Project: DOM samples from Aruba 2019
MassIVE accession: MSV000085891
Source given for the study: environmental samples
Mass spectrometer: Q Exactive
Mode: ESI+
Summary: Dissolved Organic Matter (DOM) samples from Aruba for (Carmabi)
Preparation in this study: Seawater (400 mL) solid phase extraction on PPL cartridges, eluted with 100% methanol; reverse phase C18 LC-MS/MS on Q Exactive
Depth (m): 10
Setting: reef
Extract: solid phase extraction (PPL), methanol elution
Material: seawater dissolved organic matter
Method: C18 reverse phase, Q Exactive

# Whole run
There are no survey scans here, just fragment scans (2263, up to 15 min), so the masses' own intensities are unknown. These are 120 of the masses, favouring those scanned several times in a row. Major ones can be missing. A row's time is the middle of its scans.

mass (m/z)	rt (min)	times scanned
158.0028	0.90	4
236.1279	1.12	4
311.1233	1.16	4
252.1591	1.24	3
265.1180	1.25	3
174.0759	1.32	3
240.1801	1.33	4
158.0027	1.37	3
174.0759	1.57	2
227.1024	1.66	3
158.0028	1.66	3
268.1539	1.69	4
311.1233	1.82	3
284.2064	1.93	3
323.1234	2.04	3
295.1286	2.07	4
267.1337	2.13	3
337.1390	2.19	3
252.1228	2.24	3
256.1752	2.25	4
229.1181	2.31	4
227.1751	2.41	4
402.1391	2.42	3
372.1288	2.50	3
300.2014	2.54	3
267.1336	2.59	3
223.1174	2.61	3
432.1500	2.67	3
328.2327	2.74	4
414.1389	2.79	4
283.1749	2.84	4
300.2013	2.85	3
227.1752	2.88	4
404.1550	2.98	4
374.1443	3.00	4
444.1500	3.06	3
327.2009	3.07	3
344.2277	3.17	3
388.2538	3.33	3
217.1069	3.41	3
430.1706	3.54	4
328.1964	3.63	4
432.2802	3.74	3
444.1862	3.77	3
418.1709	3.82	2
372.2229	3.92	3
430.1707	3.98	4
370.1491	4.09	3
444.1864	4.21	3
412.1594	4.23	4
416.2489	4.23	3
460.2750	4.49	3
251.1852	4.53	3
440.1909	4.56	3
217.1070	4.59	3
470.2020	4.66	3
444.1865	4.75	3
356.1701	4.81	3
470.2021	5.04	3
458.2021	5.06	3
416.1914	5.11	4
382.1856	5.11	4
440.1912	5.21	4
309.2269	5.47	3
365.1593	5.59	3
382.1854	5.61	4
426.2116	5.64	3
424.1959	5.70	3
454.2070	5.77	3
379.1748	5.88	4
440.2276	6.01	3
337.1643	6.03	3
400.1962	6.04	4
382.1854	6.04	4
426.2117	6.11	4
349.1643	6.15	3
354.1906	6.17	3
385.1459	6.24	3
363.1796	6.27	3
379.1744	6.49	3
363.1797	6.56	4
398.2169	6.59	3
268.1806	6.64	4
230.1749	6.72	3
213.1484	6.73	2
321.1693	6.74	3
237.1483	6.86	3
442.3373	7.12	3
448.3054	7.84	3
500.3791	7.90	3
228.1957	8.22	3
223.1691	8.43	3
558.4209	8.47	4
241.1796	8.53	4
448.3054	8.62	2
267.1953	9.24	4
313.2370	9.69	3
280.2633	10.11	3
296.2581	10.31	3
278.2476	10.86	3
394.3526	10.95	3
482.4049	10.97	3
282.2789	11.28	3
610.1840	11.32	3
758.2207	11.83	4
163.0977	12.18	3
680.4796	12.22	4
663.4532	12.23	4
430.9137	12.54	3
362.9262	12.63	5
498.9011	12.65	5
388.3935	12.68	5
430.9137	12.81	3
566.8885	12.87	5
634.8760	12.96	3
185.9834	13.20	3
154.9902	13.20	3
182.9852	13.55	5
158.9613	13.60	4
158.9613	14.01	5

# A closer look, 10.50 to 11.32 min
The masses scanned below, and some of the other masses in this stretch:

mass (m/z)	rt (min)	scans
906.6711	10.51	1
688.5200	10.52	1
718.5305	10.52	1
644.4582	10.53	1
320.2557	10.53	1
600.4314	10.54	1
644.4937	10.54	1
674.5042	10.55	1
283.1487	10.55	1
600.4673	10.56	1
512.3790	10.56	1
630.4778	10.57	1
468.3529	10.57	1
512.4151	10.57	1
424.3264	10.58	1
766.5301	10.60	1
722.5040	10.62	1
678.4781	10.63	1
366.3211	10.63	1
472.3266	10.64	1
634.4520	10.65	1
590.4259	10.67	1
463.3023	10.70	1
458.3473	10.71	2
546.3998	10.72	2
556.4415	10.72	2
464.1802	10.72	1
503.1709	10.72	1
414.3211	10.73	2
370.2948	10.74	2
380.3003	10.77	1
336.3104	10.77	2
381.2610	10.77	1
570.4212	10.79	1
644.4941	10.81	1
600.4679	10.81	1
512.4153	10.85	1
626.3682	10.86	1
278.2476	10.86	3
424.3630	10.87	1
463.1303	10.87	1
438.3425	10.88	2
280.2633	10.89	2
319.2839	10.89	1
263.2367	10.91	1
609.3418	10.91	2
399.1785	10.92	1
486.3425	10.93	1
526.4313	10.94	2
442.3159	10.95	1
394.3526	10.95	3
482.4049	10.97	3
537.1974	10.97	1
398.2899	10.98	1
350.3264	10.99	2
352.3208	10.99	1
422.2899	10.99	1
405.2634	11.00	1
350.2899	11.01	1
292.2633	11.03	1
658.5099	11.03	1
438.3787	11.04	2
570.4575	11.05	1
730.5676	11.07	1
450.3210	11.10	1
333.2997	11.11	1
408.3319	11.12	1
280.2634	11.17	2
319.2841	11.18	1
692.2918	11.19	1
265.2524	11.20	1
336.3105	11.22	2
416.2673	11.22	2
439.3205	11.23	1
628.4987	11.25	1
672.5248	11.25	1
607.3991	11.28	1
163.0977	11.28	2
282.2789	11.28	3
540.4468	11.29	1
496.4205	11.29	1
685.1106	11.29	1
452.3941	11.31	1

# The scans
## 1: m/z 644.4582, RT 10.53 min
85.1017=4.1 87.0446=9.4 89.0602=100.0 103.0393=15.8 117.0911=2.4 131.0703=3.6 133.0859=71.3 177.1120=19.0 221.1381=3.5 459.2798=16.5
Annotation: Ion C31H66NO12+, likely [M+NH4]+ of C31H62O12; structure open. Confidence 0.78.
Peak formulas, by exact mass:
- 85.1017 = C6H13+
- 87.0446 = C4H7O2+
- 89.0602 = C4H9O2+
- 103.0393 = C4H7O3+
- 133.0859 = C6H13O3+
- 177.1120 = C8H17O4+
- 459.2798 = C20H43O11+
Possible structures for C31H62O12 [M+NH4]+ (probability):
- CCCCCCCCCCC(=O)OCCOCCOCCOCCOCCOCCOCCOCCOCCOCCO (in silico), p=0.17
- something else, p=0.83

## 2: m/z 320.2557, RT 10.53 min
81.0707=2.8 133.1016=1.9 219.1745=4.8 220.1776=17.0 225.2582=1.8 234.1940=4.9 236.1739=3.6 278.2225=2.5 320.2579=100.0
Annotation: Ion formula C18H35NNaO2+; adduct and structure open. This ion alone may not settle the call.

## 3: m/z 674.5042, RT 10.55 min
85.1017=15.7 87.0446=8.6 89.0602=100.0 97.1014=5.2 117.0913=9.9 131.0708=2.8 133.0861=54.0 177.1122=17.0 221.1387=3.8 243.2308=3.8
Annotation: [M+NH4]+ of C33H68O12; a weak lead is CCCCCCCCCCCOCCOCCOCCOCCOCCOCCOCCOCCOCCOCCOCCO or something close to it. Confidence 0.61. Class: Organooxygen compounds.
Peak formulas, by exact mass:
- 85.1017 = C6H13+
- 87.0446 = C4H7O2+
- 89.0602 = C4H9O2+
- 97.1014 = C7H13+
- 117.0913 = C6H13O2+
- 133.0861 = C6H13O3+
- 177.1122 = C8H17O4+

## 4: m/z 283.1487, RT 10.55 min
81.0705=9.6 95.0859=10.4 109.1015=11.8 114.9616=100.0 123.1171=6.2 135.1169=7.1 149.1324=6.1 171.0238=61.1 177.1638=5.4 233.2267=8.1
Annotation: Ion C12H28O3PS+, likely [M+H]+ of C12H27O3PS; structure open. Confidence 0.89.
Peak formulas, by exact mass:
- 81.0705 = C6H9+
- 95.0859 = C7H11+
- 109.1015 = C8H13+
- 114.9616 = H4O3PS+
- 123.1171 = C9H15+
- 135.1169 = C10H15+
- 149.1324 = C11H17+
- 171.0238 = C4H12O3PS+

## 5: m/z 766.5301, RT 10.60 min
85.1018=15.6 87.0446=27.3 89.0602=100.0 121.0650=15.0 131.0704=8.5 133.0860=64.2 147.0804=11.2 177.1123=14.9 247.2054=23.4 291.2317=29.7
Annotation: [M+NH4]+ of C39H72O13; a weak lead is CCCCCCCCCc1ccc(OCCOCCOCCOCCOCCOCCOCCOCCOCCOCCOCCOCCO)cc1 or something close to it. Confidence 0.52.
Peak formulas, by exact mass:
- 85.1018 = C6H13+
- 87.0446 = C4H7O2+
- 89.0602 = C4H9O2+
- 121.0650 = C8H9O+
- 131.0704 = C6H11O3+
- 133.0860 = C6H13O3+
- 147.0804 = C10H11O+
- 177.1123 = C8H17O4+
- 247.2054 = C17H27O+
- 291.2317 = C19H31O2+
Possible structures for C39H72O13 [M+NH4]+ (probability):
- CCCCCCCCCc1ccc(OCCOCCOCCOCCOCCOCCOCCOCCOCCOCCOCCOCCO)cc1, p=0.33
- CCCCCCC(C)(C)c1ccc(OCCOCCOCCOCCOCCOCCOCCOCCOCCOCCOCCOCCO)cc1, p=0.04
- something else, p=0.63

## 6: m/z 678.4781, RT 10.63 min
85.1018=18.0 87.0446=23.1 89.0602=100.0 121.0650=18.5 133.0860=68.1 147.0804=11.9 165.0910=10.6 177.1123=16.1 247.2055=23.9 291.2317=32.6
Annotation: [M+NH4]+ of C35H64O11; a weak lead is CCCCCCCCCc1ccc(OCCOCCOCCOCCOCCOCCOCCOCCOCCOCCO)cc1 or something close to it. Confidence 0.52. Class: Phenol ethers.
Peak formulas, by exact mass:
- 85.1018 = C6H13+
- 87.0446 = C4H7O2+
- 89.0602 = C4H9O2+
- 121.0650 = C8H9O+
- 133.0860 = C6H13O3+
- 147.0804 = C10H11O+
- 165.0910 = C10H13O2+
- 177.1123 = C8H17O4+
- 247.2055 = C17H27O+
- 291.2317 = C19H31O2+
Possible structures for C35H64O11 [M+NH4]+ (probability):
- CCCCCCCCCc1ccc(OCCOCCOCCOCCOCCOCCOCCOCCOCCOCCO)cc1, p=0.18
- CCCCCCC(C)(C)c1ccc(OCCOCCOCCOCCOCCOCCOCCOCCOCCOCCO)cc1, p=0.14
- CC(C)CC(C)CC(C)c1ccc(OCCOCCOCCOCCOCCOCCOCCOCCOCCOCCO)cc1, p=0.06
- something else, p=0.62

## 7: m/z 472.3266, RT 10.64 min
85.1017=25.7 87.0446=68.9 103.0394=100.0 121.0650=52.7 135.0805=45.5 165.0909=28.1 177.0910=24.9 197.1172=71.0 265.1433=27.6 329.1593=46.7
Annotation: [M+NH4]+ of C25H42O7; a weak lead is CCCCCCCCCc1ccc(OCCOCCOCCOCCOCC(=O)O)cc1 or something close to it. Confidence 0.52.
Peak formulas, by exact mass:
- 85.1017 = C6H13+
- 87.0446 = C4H7O2+
- 103.0394 = C4H7O3+
- 121.0650 = C8H9O+
- 135.0805 = C9H11O+
- 165.0909 = C10H13O2+
- 177.0910 = C11H13O2+
- 197.1172 = C11H17O3+
- 329.1593 = C16H25O7+
Possible structures for C25H42O7 [M+NH4]+ (probability):
- CCCCCCCCCc1ccc(OCCOCCOCCOCCOCC(=O)O)cc1, p=0.21
- CCC(C)CCC(CC)c1ccc(OCCOCCOCCOCCOCC(=O)O)cc1, p=0.09
- CCCCCCC(C)(C)c1ccc(OCCOCCOCCOCCOCC(=O)O)cc1 (in silico), p=0.05
- something else, p=0.65

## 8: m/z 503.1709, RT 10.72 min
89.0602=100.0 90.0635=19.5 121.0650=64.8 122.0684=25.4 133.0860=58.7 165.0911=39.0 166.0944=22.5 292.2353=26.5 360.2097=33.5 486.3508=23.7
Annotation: Small ions: 133.0860 C6H13O3+, 121.0650 C8H9O+, 89.0602 C4H9O2+. Commonly read as 133.0860 (polyethylene glycol unit), 89.0602 (polyethylene glycol unit), though other structures fit. No confident formula. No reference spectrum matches.

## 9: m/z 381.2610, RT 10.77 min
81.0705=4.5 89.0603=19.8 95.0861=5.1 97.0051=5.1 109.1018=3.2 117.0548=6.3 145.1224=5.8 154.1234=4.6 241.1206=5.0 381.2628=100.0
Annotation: Small ions: 145.1224 C8H17O2+, 117.0548 C5H9O3+, 109.1018 C8H13+, 95.0861 C7H11+, 89.0603 C4H9O2+. Commonly read as 89.0603 (polyethylene glycol unit), though other structures fit. No confident formula. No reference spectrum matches.

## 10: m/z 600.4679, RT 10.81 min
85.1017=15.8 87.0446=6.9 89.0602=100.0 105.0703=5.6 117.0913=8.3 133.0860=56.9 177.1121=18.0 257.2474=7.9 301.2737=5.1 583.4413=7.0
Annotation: [M+NH4]+ of C30H62O10; a weak lead is CCCCCCCCCCOCC(C)OCC(C)OCCOCCOCCOCCOCCOCCOCCO or something close to it. Confidence 0.50. Class: Organooxygen compounds.
Peak formulas, by exact mass:
- 85.1017 = C6H13+
- 87.0446 = C4H7O2+
- 89.0602 = C4H9O2+
- 105.0703 = C8H9+
- 117.0913 = C6H13O2+
- 133.0860 = C6H13O3+
- 177.1121 = C8H17O4+
- 257.2474 = C16H33O2+
- 301.2737 = C18H37O3+
- 583.4413 = C30H63O10+

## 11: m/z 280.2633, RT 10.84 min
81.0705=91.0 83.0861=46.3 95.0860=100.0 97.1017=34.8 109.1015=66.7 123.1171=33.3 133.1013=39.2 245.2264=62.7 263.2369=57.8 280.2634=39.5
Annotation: Likely the lipid FA 18:2 amide (C18H33NO, [M+H]+). Confidence 0.79.
Peak formulas, by exact mass:
- 81.0705 = C6H9+
- 83.0861 = C6H11+
- 95.0860 = C7H11+
- 97.1017 = C7H13+
- 109.1015 = C8H13+
- 123.1171 = C9H15+
- 133.1013 = C10H13+
- 245.2264 = C18H29+
- 263.2369 = C18H31O+
- 280.2634 = C18H34NO+ precursor

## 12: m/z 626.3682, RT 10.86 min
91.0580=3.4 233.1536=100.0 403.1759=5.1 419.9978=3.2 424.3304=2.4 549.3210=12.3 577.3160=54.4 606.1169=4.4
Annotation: Tentative composition C36H52NO8+. This ion alone may not settle the call. Confidence 0.78.
Peak formulas, by exact mass:
- 233.1536 = C15H21O2+
- 403.1759 = C22H27O7+
- 549.3210 = C34H45O6+
- 577.3160 = C35H45O7+

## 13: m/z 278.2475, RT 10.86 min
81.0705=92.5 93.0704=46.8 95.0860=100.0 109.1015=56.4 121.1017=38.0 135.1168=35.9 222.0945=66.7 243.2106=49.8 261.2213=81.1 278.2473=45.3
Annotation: Likely the lipid FA 18:3 amide (C18H31NO, [M+H]+). Confidence 0.77.
Peak formulas, by exact mass:
- 81.0705 = C6H9+
- 93.0704 = C7H9+
- 95.0860 = C7H11+
- 109.1015 = C8H13+
- 121.1017 = C9H13+
- 135.1168 = C10H15+
- 243.2106 = C18H27+
- 261.2213 = C18H29O+
- 278.2473 = C18H32NO+ precursor

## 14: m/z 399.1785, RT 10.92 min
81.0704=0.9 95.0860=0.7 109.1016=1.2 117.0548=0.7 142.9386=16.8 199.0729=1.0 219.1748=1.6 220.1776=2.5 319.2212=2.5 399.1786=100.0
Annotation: Small ions: 109.1016 C8H13+, 81.0704 C6H9+. No confident formula. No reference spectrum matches.

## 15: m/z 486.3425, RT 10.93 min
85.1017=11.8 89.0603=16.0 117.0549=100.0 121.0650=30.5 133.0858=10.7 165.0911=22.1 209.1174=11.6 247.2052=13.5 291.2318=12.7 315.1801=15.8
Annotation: [M+NH4]+ of C26H44O7; a weak lead is CCCCCCCCCc1ccc(OCCOCCOCCOCCOCC(=O)OC)cc1 or something close to it. Confidence 0.51.
Peak formulas, by exact mass:
- 85.1017 = C6H13+
- 117.0549 = C5H9O3+
- 121.0650 = C8H9O+
- 165.0911 = C10H13O2+
- 209.1174 = C12H17O3+
- 247.2052 = C17H27O+
- 291.2318 = C19H31O2+
- 315.1801 = C16H27O6+

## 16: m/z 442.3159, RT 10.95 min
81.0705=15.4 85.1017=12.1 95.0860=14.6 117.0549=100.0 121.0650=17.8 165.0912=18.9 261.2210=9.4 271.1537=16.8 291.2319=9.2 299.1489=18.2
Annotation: [M+NH4]+ of C24H40O6; a weak lead is CCCCCCCCCc1ccc(OCCOCCOCCOCC(=O)OC)cc1 or something close to it. Confidence 0.51.
Peak formulas, by exact mass:
- 81.0705 = C6H9+
- 85.1017 = C6H13+
- 95.0860 = C7H11+
- 117.0549 = C5H9O3+
- 121.0650 = C8H9O+
- 165.0912 = C10H13O2+
- 261.2210 = C18H29O+
- 271.1537 = C14H23O5+
- 291.2319 = C19H31O2+
- 299.1489 = C15H23O6+
Possible structures for C24H40O6 [M+NH4]+ (probability):
- CCCCCCCCCc1ccc(OCCOCCOCCOCC(=O)OC)cc1, p=0.17
- something else, p=0.83

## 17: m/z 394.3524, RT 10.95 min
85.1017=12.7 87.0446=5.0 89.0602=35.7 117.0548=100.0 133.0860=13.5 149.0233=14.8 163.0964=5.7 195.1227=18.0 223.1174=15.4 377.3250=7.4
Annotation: Ion C21H48NO5+, likely [M+NH4]+ of C21H44O5; structure open. Confidence 0.91. Class: Organooxygen compounds. This scan alone may not settle the call.
Peak formulas, by exact mass:
- 85.1017 = C6H13+
- 87.0446 = C4H7O2+
- 117.0548 = C5H9O3+
- 163.0964 = C7H15O4+
- 195.1227 = C8H19O5+
Possible structures for C21H44O5 [M+NH4]+ (probability):
- 2-[2-[2-(2-tridecoxyethoxy)ethoxy]ethoxy]ethanol, CCCCCCCCCCCCCOCCOCCOCCOCCO, p=0.12
- 2-[2-[2-(2-tridecan-7-yloxyethoxy)ethoxy]ethoxy]ethanol, CCCCCCC(CCCCCC)OCCOCCOCCOCCO, p=0.06
- CCCCCCCCCCCC(C)OCCOCCOCCOCCO (in silico), p=0.04
- something else, p=0.78

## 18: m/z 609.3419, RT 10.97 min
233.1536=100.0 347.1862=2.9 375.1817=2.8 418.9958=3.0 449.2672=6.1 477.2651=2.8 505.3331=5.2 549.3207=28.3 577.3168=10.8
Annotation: Ion C36H49O8+, likely [M+H]+ of C36H48O8; structure open. Confidence 0.79.
Peak formulas, by exact mass:
- 233.1536 = C15H21O2+
- 505.3331 = C33H45O4+
- 549.3207 = C34H45O6+
- 577.3168 = C35H45O7+

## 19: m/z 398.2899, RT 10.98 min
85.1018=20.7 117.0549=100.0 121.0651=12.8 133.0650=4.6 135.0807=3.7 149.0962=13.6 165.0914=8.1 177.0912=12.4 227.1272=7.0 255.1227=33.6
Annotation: Ion C22H40NO5+, likely [M+NH4]+ of C22H36O5; structure open. Confidence 0.98. Class: Phenol ethers.
Peak formulas, by exact mass:
- 85.1018 = C6H13+
- 117.0549 = C5H9O3+
- 121.0651 = C8H9O+
- 133.0650 = C9H9O+
- 149.0962 = C10H13O+
- 165.0914 = C10H13O2+
- 177.0912 = C11H13O2+
- 227.1272 = C12H19O4+
- 255.1227 = C13H19O5+

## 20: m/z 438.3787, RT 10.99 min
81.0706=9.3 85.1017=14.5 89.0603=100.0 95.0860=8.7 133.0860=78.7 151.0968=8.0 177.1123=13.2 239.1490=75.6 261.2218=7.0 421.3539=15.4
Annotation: Ion C23H52NO6+, likely [M+NH4]+ of C23H48O6; structure open. Confidence 0.95. Class: Organooxygen compounds.
Peak formulas, by exact mass:
- 81.0706 = C6H9+
- 85.1017 = C6H13+
- 95.0860 = C7H11+
- 151.0968 = C6H15O4+
- 239.1490 = C10H23O6+
- 421.3539 = C23H49O6+

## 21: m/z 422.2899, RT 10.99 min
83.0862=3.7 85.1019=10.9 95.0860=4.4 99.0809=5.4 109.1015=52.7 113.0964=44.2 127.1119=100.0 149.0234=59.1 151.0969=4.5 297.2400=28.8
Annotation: Tentative composition C24H40NO5+. Confidence 0.86.
Peak formulas, by exact mass:
- 85.1019 = C6H13+
- 95.0860 = C7H11+
- 99.0809 = C6H11O+
- 109.1015 = C8H13+
- 113.0964 = C7H13O+
- 127.1119 = C8H15O+
- 149.0234 = C8H5O3+
- 151.0969 = C6H15O4+

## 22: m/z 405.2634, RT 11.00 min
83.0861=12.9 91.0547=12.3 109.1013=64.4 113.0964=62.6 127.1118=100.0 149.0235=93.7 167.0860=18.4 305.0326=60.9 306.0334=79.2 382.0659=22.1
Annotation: Tentative composition C24H37O5+. This ion alone may not settle the call. Confidence 0.85.
Peak formulas, by exact mass:
- 83.0861 = C6H11+
- 91.0547 = C7H7+
- 109.1013 = C8H13+
- 113.0964 = C7H13O+
- 127.1118 = C8H15O+
- 149.0235 = C8H5O3+
- 167.0860 = C13H11+

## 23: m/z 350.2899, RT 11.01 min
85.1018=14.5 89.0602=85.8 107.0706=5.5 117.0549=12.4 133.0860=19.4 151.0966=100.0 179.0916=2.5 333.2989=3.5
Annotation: Ion C18H40NO5+, likely [M+NH4]+ of C18H36O5; structure open. Confidence 0.95. Class: Carboxylic acids and derivatives.
Peak formulas, by exact mass:
- 85.1018 = C6H13+
- 107.0706 = C4H11O3+
- 117.0549 = C5H9O3+
- 151.0966 = C6H15O4+
Possible structures for C18H36O5 [M+NH4]+ (probability):
- CCCCCCCCCCCOCCOCCOCC(=O)OC (in silico), p=0.08
- CCCCCCCCCCCOCCOCCOCCOC=O (in silico), p=0.04
- something else, p=0.88

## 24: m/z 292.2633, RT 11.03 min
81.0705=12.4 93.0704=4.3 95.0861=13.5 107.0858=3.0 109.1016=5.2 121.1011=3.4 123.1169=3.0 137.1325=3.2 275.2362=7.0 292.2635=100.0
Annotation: Ion formula C19H34NO+; adduct and structure open. Confidence 0.99.
Peak formulas, by exact mass:
- 81.0705 = C6H9+
- 93.0704 = C7H9+
- 95.0861 = C7H11+
- 107.0858 = C8H11+
- 109.1016 = C8H13+
- 121.1011 = C9H13+
- 123.1169 = C9H15+
- 137.1325 = C10H17+
- 292.2635 = C19H34NO+ precursor

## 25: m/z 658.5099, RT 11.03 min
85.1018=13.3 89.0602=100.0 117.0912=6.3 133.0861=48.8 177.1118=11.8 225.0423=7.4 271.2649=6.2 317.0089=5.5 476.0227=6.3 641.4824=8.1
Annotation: [M+NH4]+ of C33H68O11; a weak lead is C13-Alcohol-10-ethoxylate, CCCCCCCCCCCCCOCCOCCOCCOCCOCCOCCOCCOCCOCCOCCO or something close to it. Confidence 0.52. Class: Organooxygen compounds.
Peak formulas, by exact mass:
- 85.1018 = C6H13+
- 89.0602 = C4H9O2+
- 117.0912 = C6H13O2+
- 133.0861 = C6H13O3+
- 177.1118 = C8H17O4+
- 641.4824 = C33H69O11+
Possible structures for C33H68O11 [M+NH4]+ (probability):
- C13-Alcohol-10-ethoxylate, CCCCCCCCCCCCCOCCOCCOCCOCCOCCOCCOCCOCCOCCOCCO, p=0.41
- CC(C)CCCCCCCCCCOCCOCCOCCOCCOCCOCCOCCOCCOCCOCCO, p=0.05
- something else, p=0.54

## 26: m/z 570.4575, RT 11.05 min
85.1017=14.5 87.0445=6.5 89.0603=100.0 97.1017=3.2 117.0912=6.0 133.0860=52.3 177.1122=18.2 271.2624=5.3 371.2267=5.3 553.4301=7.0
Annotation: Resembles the [M+NH4]+ spectrum of Polidocanol (CCCCCCCCCCCCOCCOCCOCCOCCOCCOCCOCCOCCOCCO, m/z 600.4681); the precursor differs by -CH2O. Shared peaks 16, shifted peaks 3. Ion C29H64NO9+, neutral C29H60O9. The formula is firmer than the structure.
Peak formulas, by exact mass:
- 85.1017 = C6H13+
- 87.0445 = C4H7O2+
- 89.0603 = C4H9O2+
- 97.1017 = C7H13+
- 117.0912 = C6H13O2+
- 133.0860 = C6H13O3+
- 177.1122 = C8H17O4+
- 553.4301 = C29H61O9+

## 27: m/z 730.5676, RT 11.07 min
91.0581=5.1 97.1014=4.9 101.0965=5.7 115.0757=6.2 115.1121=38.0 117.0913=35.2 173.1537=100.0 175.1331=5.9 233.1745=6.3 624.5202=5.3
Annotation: Ion C37H80NO12+, likely [M+NH4]+ of C37H76O12; structure open. Confidence 0.91. Class: Organooxygen compounds.
Peak formulas, by exact mass:
- 97.1014 = C7H13+
- 101.0965 = C6H13O+
- 115.0757 = C6H11O2+
- 115.1121 = C7H15O+
- 117.0913 = C6H13O2+
- 173.1537 = C10H21O2+
- 175.1331 = C9H19O3+
- 233.1745 = C12H25O4+
Possible structures for C37H76O12 [M+NH4]+ (probability):
- CCCCOCC(C)OCC(C)OCC(C)OCC(C)OCC(C)OCC(C)OCC(C)OCC(C)OCC(C)OCC(C)OCC(C)O, p=0.38
- CCCCOC(C)COC(C)COC(C)COC(C)COC(C)COC(C)COC(C)COC(C)COC(C)COC(C)COC(C)CO, p=0.13
- CCCCOCCCOCCCOCCCOCCCOCCCOCCCOCCCOCCCOCCCOCCCOCCCO, p=0.03
- something else, p=0.46

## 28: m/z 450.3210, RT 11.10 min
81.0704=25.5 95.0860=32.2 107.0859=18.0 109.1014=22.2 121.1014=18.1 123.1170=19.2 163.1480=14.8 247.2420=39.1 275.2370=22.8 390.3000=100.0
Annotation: Ion formula C26H44NO5+; adduct and structure open. Confidence 0.99.
Peak formulas, by exact mass:
- 81.0704 = C6H9+
- 95.0860 = C7H11+
- 107.0859 = C8H11+
- 109.1014 = C8H13+
- 121.1014 = C9H13+
- 123.1170 = C9H15+
- 163.1480 = C12H19+
- 247.2420 = C18H31+
- 275.2370 = C19H31O+
- 390.3000 = C24H40NO3+

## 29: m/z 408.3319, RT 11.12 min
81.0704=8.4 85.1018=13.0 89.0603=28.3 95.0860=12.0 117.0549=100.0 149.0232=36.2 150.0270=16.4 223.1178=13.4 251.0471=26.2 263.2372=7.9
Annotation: Ion C21H46NO6+, likely [M+NH4]+ of C21H42O6; structure open. Confidence 0.90. Class: Carboxylic acids and derivatives. This scan alone may not settle the call.
Peak formulas, by exact mass:
- 81.0704 = C6H9+
- 85.1018 = C6H13+
- 95.0860 = C7H11+
- 117.0549 = C5H9O3+
- 223.1178 = C9H19O6+
- 263.2372 = C18H31O+
Possible structures for C21H42O6 [M+NH4]+ (probability):
- 2-[2-[2-(2-dodecoxyethoxy)ethoxy]ethoxy]ethyl formate, CCCCCCCCCCCCOCCOCCOCCOCCOC=O, p=0.38
- something else, p=0.62

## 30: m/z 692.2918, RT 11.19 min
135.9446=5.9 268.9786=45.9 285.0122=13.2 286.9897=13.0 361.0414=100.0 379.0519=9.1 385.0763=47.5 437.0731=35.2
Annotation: Ranked ion formulas (unconfirmed): C34H46NO14+, score 0.18. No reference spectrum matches.

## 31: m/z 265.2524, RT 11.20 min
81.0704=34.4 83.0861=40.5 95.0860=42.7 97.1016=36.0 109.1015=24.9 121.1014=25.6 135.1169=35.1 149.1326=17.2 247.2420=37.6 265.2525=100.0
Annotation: Ion formula C18H33O+; adduct and structure open. Confidence 1.00. Class: Fatty Acyls.
Peak formulas, by exact mass:
- 81.0704 = C6H9+
- 83.0861 = C6H11+
- 95.0860 = C7H11+
- 97.1016 = C7H13+
- 109.1015 = C8H13+
- 121.1014 = C9H13+
- 135.1169 = C10H15+
- 149.1326 = C11H17+
- 247.2420 = C18H31+
- 265.2525 = C18H33O+ precursor

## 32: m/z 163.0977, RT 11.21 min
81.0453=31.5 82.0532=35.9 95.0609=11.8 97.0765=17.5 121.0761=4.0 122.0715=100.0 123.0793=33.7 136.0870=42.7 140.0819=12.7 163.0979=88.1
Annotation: Ion formula C8H11N4+; adduct and structure open. Confidence 1.00.
Peak formulas, by exact mass:
- 81.0453 = C4H5N2+
- 95.0609 = C5H7N2+
- 97.0765 = C5H9N2+
- 121.0761 = C7H9N2+
- 122.0715 = C6H8N3+
- 123.0793 = C6H9N3+•
- 136.0870 = C7H10N3+
- 163.0979 = C8H11N4+ precursor

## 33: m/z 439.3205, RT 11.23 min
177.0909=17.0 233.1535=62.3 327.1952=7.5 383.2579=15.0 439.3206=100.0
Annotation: Ion formula C29H43O3+; adduct and structure open. Confidence 1.00. Class: Benzene and substituted derivatives.
Peak formulas, by exact mass:
- 177.0909 = C11H13O2+
- 233.1535 = C15H21O2+
- 327.1952 = C21H27O3+
- 383.2579 = C25H35O3+
- 439.3206 = C29H43O3+ precursor

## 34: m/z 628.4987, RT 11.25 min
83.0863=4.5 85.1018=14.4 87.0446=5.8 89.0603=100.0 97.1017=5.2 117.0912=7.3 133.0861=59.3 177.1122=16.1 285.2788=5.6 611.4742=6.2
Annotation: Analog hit: Polidocanol | CCCCCCCCCCCCOCCOCCOCCOCCOCCOCCOCCOCCOCCO | [M+NH4]+ | delta +28.0313 | +C2H4. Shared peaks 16, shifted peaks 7. So [M+NH4]+ of C32H66O10. Probably C2H4 more (chain two carbons longer, or two methyls); the site is not known. The scaffold is a hypothesis.
Peak formulas, by exact mass:
- 83.0863 = C6H11+
- 85.1018 = C6H13+
- 87.0446 = C4H7O2+
- 89.0603 = C4H9O2+
- 97.1017 = C7H13+
- 117.0912 = C6H13O2+
- 133.0861 = C6H13O3+
- 177.1122 = C8H17O4+
- 285.2788 = C18H37O2+
- 611.4742 = C32H67O10+

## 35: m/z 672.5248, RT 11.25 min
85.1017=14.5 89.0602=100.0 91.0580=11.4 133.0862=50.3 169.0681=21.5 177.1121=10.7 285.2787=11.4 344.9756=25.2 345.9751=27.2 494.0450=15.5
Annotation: [M+NH4]+ of C34H70O11; a weak lead is CCCCCCCCCCCCCCOCCOCCOCCOCCOCCOCCOCCOCCOCCOCCO or something close to it. Confidence 0.51. Class: Organooxygen compounds.
Peak formulas, by exact mass:
- 85.1017 = C6H13+
- 89.0602 = C4H9O2+
- 133.0862 = C6H13O3+
- 177.1121 = C8H17O4+
- 285.2787 = C18H37O2+
Possible structures for C34H70O11 [M+NH4]+ (probability):
- CCCCCCCCCCCCCCOCCOCCOCCOCCOCCOCCOCCOCCOCCOCCO, p=0.17
- something else, p=0.83

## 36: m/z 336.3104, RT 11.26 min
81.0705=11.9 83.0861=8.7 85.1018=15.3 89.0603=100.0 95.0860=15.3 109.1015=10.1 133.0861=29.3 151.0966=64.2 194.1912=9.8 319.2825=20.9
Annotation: [M+NH4]+ of C18H38O4; a weak lead is Triethylene Glycol Monododecyl Ether, CCCCCCCCCCCCOCCOCCOCCO or something close to it. Confidence 0.69. Class: Organooxygen compounds.
Peak formulas, by exact mass:
- 81.0705 = C6H9+
- 83.0861 = C6H11+
- 85.1018 = C6H13+
- 95.0860 = C7H11+
- 109.1015 = C8H13+
- 151.0966 = C6H15O4+

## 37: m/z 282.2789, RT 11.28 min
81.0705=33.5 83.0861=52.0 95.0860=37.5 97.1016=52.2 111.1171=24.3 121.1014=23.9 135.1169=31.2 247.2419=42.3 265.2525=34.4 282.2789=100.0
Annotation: Ion formula C18H36NO+; adduct and structure open. Confidence 1.00. Class: Fatty Acyls.
Peak formulas, by exact mass:
- 81.0705 = C6H9+
- 83.0861 = C6H11+
- 95.0860 = C7H11+
- 97.1016 = C7H13+
- 111.1171 = C8H15+
- 121.1014 = C9H13+
- 135.1169 = C10H15+
- 247.2419 = C18H31+
- 265.2525 = C18H33O+
- 282.2789 = C18H36NO+ precursor

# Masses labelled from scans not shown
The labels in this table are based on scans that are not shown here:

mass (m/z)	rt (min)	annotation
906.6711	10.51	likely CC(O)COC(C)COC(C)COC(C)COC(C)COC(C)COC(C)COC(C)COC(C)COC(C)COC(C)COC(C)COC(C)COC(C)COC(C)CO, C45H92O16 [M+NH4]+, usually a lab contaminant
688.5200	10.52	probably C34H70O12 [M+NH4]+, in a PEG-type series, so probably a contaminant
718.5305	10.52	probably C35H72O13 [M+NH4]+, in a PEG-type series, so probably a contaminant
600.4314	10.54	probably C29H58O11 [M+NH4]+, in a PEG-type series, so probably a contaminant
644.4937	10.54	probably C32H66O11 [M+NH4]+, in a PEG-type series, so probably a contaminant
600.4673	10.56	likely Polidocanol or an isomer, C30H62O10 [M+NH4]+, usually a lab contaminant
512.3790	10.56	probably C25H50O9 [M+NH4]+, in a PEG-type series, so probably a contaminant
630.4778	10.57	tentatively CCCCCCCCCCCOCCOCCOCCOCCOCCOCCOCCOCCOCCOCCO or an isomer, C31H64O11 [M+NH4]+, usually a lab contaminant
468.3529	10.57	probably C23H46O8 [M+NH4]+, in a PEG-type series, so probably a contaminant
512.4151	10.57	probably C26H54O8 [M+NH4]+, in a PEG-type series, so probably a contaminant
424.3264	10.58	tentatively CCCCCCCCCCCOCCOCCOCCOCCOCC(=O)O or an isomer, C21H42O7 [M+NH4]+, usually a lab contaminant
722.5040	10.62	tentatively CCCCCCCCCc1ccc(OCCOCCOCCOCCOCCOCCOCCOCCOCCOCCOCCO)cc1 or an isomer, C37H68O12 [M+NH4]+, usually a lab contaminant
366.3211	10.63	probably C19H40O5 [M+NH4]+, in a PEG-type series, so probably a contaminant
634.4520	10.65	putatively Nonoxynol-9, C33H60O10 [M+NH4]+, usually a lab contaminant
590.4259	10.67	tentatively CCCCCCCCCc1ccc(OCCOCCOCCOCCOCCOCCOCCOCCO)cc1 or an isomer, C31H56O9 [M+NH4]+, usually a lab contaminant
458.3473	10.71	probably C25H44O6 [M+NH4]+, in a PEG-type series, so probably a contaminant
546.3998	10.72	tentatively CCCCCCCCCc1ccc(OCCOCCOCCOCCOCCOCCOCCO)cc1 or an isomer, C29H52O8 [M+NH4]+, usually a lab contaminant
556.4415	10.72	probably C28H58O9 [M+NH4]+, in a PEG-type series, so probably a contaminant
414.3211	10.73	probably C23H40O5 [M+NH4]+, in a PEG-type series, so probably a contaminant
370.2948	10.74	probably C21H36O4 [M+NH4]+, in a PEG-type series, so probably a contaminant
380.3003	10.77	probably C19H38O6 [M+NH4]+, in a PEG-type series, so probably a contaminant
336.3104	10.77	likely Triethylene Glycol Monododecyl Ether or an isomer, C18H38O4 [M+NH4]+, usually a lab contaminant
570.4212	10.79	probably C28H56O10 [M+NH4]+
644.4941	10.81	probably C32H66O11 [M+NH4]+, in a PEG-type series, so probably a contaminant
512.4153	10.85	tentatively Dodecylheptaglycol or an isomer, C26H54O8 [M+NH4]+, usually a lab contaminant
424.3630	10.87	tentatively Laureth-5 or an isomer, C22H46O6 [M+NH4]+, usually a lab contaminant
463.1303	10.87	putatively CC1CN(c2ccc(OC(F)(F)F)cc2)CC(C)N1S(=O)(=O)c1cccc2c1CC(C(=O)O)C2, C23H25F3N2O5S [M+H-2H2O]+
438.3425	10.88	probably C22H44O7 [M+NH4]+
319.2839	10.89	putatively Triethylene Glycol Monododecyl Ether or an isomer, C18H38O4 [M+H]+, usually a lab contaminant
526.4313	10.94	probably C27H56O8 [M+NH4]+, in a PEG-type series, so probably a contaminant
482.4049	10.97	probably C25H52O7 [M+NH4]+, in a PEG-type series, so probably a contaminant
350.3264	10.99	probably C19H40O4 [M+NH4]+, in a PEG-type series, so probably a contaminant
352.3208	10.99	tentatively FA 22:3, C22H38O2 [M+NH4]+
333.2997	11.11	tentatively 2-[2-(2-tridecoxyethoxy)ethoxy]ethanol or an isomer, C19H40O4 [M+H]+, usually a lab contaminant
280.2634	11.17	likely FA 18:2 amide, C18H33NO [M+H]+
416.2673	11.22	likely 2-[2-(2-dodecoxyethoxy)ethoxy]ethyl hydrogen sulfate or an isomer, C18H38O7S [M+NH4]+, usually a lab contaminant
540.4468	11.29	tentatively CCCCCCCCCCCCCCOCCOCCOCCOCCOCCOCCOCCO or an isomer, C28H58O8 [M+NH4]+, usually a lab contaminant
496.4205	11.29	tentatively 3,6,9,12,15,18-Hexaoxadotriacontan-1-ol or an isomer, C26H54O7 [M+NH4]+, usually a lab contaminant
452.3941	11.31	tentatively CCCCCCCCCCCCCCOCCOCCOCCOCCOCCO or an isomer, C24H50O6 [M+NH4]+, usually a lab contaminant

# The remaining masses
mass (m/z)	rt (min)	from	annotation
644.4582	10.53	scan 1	probably C31H62O12 [M+NH4]+, in a PEG-type series, so probably a contaminant
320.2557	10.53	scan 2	probably C18H35NNaO2+
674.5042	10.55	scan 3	tentatively CCCCCCCCCCCOCCOCCOCCOCCOCCOCCOCCOCCOCCOCCOCCO or an isomer, C33H68O12 [M+NH4]+, usually a lab contaminant
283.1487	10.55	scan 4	probably C12H27O3PS [M+H]+
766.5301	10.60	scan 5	tentatively CCCCCCCCCc1ccc(OCCOCCOCCOCCOCCOCCOCCOCCOCCOCCOCCOCCO)cc1 or an isomer, C39H72O13 [M+NH4]+, usually a lab contaminant
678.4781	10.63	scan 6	tentatively CCCCCCCCCc1ccc(OCCOCCOCCOCCOCCOCCOCCOCCOCCOCCO)cc1 or an isomer, C35H64O11 [M+NH4]+, usually a lab contaminant
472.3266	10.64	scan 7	tentatively CCCCCCCCCc1ccc(OCCOCCOCCOCCOCC(=O)O)cc1 or an isomer, C25H42O7 [M+NH4]+, usually a lab contaminant
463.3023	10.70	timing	probably [M+Na]+ of the molecule that gives 458.3473 (C25H44O6), in a PEG-type series, so probably a contaminant
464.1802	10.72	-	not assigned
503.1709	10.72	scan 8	not assigned
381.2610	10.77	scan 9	not assigned
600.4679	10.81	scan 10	tentatively CCCCCCCCCCOCC(C)OCC(C)OCCOCCOCCOCCOCCOCCOCCO or an isomer, C30H62O10 [M+NH4]+, usually a lab contaminant
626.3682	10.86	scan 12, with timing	probably [M+NH4]+ of the molecule that gives 609.3418 (C36H48O8)
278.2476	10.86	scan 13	likely FA 18:3 amide, C18H31NO [M+H]+
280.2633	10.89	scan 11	likely FA 18:2 amide, C18H33NO [M+H]+
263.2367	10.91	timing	probably [M+H-NH3]+ of the molecule that gives 280.2633 (likely FA 18:2 amide)
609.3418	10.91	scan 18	probably C36H48O8 [M+H]+
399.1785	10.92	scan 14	not assigned
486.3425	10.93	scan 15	tentatively CCCCCCCCCc1ccc(OCCOCCOCCOCCOCC(=O)OC)cc1 or an isomer, C26H44O7 [M+NH4]+, usually a lab contaminant
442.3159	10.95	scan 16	tentatively CCCCCCCCCc1ccc(OCCOCCOCCOCC(=O)OC)cc1 or an isomer, C24H40O6 [M+NH4]+, usually a lab contaminant
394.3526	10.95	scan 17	probably C21H44O5 [M+NH4]+, in a PEG-type series, so probably a contaminant
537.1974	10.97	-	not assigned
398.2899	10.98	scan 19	probably C22H36O5 [M+NH4]+
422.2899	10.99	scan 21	tentatively C24H40NO5+
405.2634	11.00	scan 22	tentatively C24H37O5+
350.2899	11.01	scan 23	probably C18H36O5 [M+NH4]+
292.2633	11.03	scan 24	C19H34NO+
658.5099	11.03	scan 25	tentatively C13-Alcohol-10-ethoxylate or an isomer, C33H68O11 [M+NH4]+, usually a lab contaminant
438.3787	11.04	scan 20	probably C23H48O6 [M+NH4]+, in a PEG-type series, so probably a contaminant
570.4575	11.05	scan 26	probably C29H60O9 [M+NH4]+, in a PEG-type series, so probably a contaminant
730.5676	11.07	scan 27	probably C37H76O12 [M+NH4]+
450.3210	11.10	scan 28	C26H44NO5+
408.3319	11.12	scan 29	probably C21H42O6 [M+NH4]+
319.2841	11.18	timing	probably [M+H]+ of the molecule that gives 336.3105 (tentatively Triethylene Glycol Monododecyl Ether or an isomer), usually a lab contaminant
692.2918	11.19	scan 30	not assigned
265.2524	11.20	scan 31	C18H33O+
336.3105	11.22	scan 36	tentatively Triethylene Glycol Monododecyl Ether or an isomer, C18H38O4 [M+NH4]+, usually a lab contaminant
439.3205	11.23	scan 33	C29H43O3+
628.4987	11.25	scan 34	probably C32H66O10 [M+NH4]+, in a PEG-type series, so probably a contaminant
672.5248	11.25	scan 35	tentatively CCCCCCCCCCCCCCOCCOCCOCCOCCOCCOCCOCCOCCOCCOCCO or an isomer, C34H70O11 [M+NH4]+, usually a lab contaminant
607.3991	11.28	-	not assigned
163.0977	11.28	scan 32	C8H11N4+
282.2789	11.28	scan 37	C18H36NO+
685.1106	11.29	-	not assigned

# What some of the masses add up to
- At 10.71 min, 2 masses probably come from one molecule, C25H44O6, in a PEG-type series, so probably a contaminant: 458.3473 [M+NH4]+ and 463.3023 [M+Na]+.
- At 10.89 min, 2 masses probably come from one molecule, likely FA 18:2 amide (C18H33NO): 280.2633 [M+H]+ and 263.2367 [M+H-NH3]+.
- At 10.91 min, 2 masses probably come from one molecule, C36H48O8: 609.3418 [M+H]+ and 626.3682 [M+NH4]+.
- At 11.22 min, 2 masses probably come from one molecule, tentatively Triethylene Glycol Monododecyl Ether or an isomer (C18H38O4), usually a lab contaminant: 336.3105 [M+NH4]+ and 319.2841 [M+H]+.